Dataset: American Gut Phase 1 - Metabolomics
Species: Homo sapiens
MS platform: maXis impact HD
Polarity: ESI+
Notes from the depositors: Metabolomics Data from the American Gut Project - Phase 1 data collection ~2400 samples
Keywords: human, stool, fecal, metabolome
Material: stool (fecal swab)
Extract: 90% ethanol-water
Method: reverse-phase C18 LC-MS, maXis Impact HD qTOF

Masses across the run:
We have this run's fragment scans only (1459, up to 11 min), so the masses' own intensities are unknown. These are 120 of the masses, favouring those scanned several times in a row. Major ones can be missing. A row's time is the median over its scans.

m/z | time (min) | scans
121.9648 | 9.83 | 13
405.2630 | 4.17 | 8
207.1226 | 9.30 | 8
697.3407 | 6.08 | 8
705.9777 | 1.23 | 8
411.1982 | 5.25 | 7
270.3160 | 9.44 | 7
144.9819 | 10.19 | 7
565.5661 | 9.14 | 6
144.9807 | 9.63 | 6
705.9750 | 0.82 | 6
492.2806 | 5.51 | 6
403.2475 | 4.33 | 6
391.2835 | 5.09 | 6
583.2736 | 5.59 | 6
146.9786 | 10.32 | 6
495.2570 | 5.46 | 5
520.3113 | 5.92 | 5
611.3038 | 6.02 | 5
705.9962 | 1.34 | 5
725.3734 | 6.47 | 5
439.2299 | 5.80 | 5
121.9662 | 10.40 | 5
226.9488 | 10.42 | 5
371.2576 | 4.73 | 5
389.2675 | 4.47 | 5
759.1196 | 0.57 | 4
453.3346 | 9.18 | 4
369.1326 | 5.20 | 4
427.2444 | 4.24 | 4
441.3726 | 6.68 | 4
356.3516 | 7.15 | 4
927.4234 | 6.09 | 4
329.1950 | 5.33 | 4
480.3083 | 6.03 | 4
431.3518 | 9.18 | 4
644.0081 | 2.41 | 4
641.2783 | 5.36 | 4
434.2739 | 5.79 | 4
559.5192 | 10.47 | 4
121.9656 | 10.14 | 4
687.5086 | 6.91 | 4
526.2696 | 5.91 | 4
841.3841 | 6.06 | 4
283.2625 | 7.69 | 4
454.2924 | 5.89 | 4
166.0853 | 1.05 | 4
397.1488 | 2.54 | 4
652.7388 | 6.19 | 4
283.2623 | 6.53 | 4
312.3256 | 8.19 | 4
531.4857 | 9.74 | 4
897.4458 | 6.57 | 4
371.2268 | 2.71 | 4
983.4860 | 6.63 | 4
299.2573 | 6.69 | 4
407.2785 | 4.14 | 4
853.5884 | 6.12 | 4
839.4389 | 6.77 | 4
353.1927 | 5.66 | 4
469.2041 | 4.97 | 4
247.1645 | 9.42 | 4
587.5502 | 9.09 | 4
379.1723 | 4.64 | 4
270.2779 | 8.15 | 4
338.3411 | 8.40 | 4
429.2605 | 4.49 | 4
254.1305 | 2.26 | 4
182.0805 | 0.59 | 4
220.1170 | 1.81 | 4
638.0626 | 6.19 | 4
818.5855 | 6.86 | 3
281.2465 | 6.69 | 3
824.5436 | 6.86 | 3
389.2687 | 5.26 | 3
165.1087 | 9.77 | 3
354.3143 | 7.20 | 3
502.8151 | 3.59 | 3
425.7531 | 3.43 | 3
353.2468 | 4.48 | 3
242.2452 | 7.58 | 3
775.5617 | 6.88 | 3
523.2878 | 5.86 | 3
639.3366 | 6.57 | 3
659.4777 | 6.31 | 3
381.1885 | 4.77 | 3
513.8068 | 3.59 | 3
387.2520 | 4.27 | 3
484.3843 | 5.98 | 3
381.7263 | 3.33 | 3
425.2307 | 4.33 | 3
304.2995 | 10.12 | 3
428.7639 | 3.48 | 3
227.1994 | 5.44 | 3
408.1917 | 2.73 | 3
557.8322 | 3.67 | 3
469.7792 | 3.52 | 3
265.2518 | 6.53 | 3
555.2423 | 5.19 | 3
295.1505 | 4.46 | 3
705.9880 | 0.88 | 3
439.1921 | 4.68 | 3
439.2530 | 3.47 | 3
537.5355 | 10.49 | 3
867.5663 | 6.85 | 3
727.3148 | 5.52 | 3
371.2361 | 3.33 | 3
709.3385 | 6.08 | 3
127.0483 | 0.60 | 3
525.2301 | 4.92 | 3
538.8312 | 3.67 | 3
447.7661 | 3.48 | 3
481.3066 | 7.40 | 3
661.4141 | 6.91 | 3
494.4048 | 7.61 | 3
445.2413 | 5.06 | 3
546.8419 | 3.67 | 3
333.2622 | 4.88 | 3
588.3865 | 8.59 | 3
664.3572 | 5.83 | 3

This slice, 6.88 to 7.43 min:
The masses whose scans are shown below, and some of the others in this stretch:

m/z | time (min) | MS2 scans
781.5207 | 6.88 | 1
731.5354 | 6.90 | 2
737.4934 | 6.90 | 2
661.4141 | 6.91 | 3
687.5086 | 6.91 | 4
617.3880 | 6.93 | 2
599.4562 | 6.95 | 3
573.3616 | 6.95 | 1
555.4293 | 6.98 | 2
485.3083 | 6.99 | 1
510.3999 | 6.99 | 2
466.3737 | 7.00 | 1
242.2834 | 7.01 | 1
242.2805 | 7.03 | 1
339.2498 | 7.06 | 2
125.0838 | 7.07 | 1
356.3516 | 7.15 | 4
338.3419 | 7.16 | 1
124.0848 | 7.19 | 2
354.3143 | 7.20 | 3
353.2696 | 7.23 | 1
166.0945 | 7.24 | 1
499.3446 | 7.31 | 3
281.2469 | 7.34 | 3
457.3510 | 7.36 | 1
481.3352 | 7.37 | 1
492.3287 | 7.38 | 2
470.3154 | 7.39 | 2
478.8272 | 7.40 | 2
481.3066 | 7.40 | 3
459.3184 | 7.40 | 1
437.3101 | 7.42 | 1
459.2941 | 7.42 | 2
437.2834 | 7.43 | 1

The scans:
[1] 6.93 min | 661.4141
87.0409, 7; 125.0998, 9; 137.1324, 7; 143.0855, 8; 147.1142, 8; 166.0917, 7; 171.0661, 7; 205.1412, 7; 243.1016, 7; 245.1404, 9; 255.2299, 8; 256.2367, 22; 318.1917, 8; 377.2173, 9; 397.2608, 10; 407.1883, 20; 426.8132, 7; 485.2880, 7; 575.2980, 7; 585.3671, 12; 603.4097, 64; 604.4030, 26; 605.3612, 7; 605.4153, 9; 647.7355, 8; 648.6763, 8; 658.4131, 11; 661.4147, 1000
Composition C32H62NaO12+; not identified further. A better scan would help confirm this.

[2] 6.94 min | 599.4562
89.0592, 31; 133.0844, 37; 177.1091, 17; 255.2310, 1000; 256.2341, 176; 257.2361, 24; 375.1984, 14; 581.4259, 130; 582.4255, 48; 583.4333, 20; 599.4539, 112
Best ion formula, uncertain: C40H59N2O2+. This spectrum alone may not be enough to confirm it.
Fragment ions:
599.4539 = C40H59N2O2+ precursor
255.2310 = C16H31O2+

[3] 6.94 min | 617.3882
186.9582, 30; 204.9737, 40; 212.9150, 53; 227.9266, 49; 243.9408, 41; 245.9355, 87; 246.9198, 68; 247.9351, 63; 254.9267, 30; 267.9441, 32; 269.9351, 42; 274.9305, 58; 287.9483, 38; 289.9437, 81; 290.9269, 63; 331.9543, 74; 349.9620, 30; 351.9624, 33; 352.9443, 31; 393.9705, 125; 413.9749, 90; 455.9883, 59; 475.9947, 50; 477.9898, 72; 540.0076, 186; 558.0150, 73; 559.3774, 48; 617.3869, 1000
Best ion formula, uncertain: C30H58NaO11+. A better scan would help confirm this.

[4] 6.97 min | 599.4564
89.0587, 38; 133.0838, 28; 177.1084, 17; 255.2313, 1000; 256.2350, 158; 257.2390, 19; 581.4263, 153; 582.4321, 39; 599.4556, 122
Best ion formula, uncertain: C31H65O10+. What was isolated is the M+2 isotope of that ion.

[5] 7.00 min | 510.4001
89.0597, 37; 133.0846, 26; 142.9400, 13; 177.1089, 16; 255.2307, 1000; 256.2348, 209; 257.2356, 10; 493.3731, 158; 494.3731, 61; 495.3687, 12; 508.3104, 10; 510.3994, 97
[M+NH4]+ of C26H52O8; a weak lead is CCCCCCCCCCCCCC(=O)OCCOCCOCCOCCOCCOCCO or something close to it.
Fragment ions:
510.3994 = C26H56NO8+ precursor
493.3731 = C26H53O8+ (NH3 lost)
255.2307 = C16H31O2+

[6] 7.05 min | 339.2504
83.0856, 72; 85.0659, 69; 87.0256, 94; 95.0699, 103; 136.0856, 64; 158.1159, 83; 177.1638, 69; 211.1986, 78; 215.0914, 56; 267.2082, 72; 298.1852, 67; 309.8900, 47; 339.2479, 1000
Best ion formula, uncertain: C18H36NaO4+. A better scan would help confirm this.

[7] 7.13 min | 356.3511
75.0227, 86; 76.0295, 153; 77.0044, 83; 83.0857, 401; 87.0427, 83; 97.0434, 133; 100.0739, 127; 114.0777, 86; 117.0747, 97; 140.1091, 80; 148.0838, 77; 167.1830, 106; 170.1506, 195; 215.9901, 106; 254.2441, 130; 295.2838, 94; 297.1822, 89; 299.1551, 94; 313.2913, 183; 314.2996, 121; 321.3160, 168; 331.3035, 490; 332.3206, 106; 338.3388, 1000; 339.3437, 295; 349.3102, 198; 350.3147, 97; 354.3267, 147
Best ion formula, uncertain: C22H46NO2+. Some main peaks are unassigned, so the spectrum may be mixed.

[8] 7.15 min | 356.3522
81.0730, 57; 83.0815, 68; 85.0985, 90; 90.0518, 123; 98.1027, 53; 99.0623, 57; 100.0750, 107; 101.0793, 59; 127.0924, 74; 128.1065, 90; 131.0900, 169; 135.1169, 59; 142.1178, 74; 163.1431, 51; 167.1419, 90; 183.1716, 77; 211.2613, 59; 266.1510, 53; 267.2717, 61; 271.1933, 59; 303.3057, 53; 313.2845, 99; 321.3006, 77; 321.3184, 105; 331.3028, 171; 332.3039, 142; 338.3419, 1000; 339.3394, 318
Ion C22H46NO2+, likely [M+H]+ of C22H45NO2; structure open.
Fragment ions:
338.3419 = C22H44NO+ (H2O lost)
303.3057 = C22H39+ (2 H2O + NH3 lost)
167.1419 = C11H19O+
135.1169 = C10H15+
128.1065 = C7H14NO+
100.0750 = C5H10NO+

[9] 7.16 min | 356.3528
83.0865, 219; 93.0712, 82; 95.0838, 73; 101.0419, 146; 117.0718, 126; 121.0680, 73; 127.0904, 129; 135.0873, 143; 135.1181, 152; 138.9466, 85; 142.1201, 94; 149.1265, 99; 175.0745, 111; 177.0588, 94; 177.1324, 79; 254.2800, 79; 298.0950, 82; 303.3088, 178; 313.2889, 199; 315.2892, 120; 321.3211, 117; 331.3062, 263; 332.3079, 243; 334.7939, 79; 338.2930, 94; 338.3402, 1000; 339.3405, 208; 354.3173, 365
Composition C22H46NO2+; not identified further. Some main peaks are unassigned, so the spectrum may be mixed.

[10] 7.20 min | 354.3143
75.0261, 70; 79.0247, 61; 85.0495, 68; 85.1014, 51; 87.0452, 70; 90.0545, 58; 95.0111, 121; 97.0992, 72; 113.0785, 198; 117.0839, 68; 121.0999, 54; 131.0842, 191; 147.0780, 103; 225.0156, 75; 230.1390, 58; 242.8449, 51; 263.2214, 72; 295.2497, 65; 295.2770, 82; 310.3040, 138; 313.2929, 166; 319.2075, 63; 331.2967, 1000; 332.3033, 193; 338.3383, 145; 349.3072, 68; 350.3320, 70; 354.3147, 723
Fragments with one fitting formula: 90.0545 C3H8NO2+, 85.1014 C6H13+.

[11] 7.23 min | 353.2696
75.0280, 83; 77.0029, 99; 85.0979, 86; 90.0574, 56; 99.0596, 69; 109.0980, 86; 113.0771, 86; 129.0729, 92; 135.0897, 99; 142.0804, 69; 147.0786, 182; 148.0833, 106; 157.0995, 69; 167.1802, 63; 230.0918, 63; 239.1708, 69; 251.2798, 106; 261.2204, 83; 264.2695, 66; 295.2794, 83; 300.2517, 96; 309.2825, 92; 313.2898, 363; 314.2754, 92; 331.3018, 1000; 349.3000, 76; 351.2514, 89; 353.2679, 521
Best ion formula, uncertain: C21H37O4+. A better scan would help confirm this. Some main peaks are unassigned, so the spectrum may be mixed.

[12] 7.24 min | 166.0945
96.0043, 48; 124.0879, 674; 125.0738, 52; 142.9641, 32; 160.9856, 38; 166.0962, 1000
Ion C8H12N3O+, likely [M+H]+ of C8H11N3O; structure open.

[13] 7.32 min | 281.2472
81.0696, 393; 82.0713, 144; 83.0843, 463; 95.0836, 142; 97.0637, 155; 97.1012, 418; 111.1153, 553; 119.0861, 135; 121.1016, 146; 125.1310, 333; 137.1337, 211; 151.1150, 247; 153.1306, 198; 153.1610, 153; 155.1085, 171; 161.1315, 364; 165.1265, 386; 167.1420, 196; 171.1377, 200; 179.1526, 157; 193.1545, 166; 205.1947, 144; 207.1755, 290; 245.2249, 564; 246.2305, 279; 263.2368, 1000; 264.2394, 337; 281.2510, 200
Composition C18H33O2+; not identified further. A better scan would help confirm this.

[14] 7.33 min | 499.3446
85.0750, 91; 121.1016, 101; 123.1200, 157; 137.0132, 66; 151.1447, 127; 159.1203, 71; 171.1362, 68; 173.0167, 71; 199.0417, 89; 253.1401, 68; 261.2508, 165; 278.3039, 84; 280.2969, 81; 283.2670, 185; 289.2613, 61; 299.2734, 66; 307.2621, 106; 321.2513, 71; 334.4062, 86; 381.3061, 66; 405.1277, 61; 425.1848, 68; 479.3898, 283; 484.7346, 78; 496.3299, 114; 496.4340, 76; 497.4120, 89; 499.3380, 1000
Fragments with one fitting formula: 121.1016 C9H13+, 85.0750 C4H9N2+.

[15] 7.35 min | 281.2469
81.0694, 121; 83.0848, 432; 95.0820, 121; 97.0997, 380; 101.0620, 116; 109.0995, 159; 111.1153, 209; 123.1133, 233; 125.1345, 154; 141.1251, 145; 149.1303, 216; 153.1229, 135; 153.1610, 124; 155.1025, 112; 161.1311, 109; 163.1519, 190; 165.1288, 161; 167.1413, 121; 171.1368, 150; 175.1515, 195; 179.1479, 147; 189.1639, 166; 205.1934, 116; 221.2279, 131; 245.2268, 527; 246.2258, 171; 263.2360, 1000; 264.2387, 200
Composition C18H33O2+; not identified further. A better scan would help confirm this. Some main peaks are unassigned, so the spectrum may be mixed.

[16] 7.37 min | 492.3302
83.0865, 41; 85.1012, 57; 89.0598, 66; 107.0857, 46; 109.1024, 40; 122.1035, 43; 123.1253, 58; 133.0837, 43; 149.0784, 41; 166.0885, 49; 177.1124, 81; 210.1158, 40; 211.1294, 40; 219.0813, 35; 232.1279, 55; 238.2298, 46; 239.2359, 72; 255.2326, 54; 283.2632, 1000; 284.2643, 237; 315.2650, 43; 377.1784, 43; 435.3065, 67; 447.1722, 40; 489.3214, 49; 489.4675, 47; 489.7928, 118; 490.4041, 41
Best ion formula, uncertain: C28H46NO6+. A better scan would help confirm this.
Fragment ions:
283.2632 = C18H35O2+
255.2326 = C16H31O2+
239.2359 = C16H31O+
107.0857 = C8H11+
85.1012 = C6H13+

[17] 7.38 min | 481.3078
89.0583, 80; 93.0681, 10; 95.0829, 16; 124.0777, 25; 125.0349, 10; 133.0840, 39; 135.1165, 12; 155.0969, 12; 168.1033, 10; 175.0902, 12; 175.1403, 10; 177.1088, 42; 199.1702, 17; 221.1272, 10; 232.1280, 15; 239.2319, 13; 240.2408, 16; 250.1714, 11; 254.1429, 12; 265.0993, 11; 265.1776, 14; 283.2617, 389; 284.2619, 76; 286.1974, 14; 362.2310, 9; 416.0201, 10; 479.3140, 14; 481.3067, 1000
Best ion formula, uncertain: C29H46KO3+. This ion alone may not settle the call.
Fragment ions:
481.3067 = C29H46KO3+ precursor
283.2617 = C18H35O2+

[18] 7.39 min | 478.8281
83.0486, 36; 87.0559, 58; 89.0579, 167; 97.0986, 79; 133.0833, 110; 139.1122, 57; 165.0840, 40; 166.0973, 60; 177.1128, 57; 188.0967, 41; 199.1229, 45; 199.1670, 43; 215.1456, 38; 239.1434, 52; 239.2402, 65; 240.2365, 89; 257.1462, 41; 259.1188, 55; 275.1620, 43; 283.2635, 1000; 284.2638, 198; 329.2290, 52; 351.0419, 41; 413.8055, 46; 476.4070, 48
Fragments with one fitting formula: 139.1122 C9H15O+, 87.0559 C3H7N2O+.

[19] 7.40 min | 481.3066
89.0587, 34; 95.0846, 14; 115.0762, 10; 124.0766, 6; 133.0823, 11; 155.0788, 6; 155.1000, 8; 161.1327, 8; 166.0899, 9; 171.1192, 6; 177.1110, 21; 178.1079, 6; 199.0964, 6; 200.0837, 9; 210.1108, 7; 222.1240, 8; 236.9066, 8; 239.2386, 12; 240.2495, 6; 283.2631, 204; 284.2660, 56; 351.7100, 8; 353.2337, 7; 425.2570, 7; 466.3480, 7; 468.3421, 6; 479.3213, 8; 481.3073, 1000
Fragments with one fitting formula: 95.0846 C7H11+, 89.0587 C4H9O2+.

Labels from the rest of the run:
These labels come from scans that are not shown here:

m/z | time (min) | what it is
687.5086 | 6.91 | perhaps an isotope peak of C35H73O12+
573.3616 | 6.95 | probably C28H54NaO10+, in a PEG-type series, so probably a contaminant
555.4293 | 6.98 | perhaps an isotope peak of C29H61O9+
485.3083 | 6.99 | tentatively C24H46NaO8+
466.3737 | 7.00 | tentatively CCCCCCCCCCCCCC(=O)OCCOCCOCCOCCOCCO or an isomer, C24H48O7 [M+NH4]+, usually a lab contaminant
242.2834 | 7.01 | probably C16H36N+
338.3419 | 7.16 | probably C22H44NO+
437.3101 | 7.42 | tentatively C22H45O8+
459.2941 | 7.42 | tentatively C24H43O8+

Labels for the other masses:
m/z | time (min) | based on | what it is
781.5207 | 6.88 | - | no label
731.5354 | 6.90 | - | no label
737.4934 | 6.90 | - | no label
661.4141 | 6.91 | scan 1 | probably C32H62NaO12+, in a PEG-type series, so probably a contaminant
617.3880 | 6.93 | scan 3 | tentatively C30H58NaO11+, in a PEG-type series, so probably a contaminant
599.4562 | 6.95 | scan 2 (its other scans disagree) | tentatively C40H59N2O2+
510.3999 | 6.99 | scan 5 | tentatively CCCCCCCCCCCCCC(=O)OCCOCCOCCOCCOCCOCCO or an isomer, C26H52O8 [M+NH4]+, usually a lab contaminant
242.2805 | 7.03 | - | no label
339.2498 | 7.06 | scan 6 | tentatively C18H36NaO4+
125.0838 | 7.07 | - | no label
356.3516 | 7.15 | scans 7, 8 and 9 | probably C22H45NO2 [M+H]+
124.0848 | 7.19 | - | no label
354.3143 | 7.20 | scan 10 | no label
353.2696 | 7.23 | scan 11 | tentatively C21H37O4+ (the spectrum may be mixed)
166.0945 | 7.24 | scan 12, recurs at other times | probably C8H11N3O [M+H]+ (perhaps background, or a peak's tail)
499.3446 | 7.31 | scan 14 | no label
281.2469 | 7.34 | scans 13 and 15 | probably C18H33O2+
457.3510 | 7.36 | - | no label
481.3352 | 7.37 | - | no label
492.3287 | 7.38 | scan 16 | tentatively C28H46NO6+
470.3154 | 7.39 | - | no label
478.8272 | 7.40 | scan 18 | no label
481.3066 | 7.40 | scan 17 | tentatively C29H46KO3+
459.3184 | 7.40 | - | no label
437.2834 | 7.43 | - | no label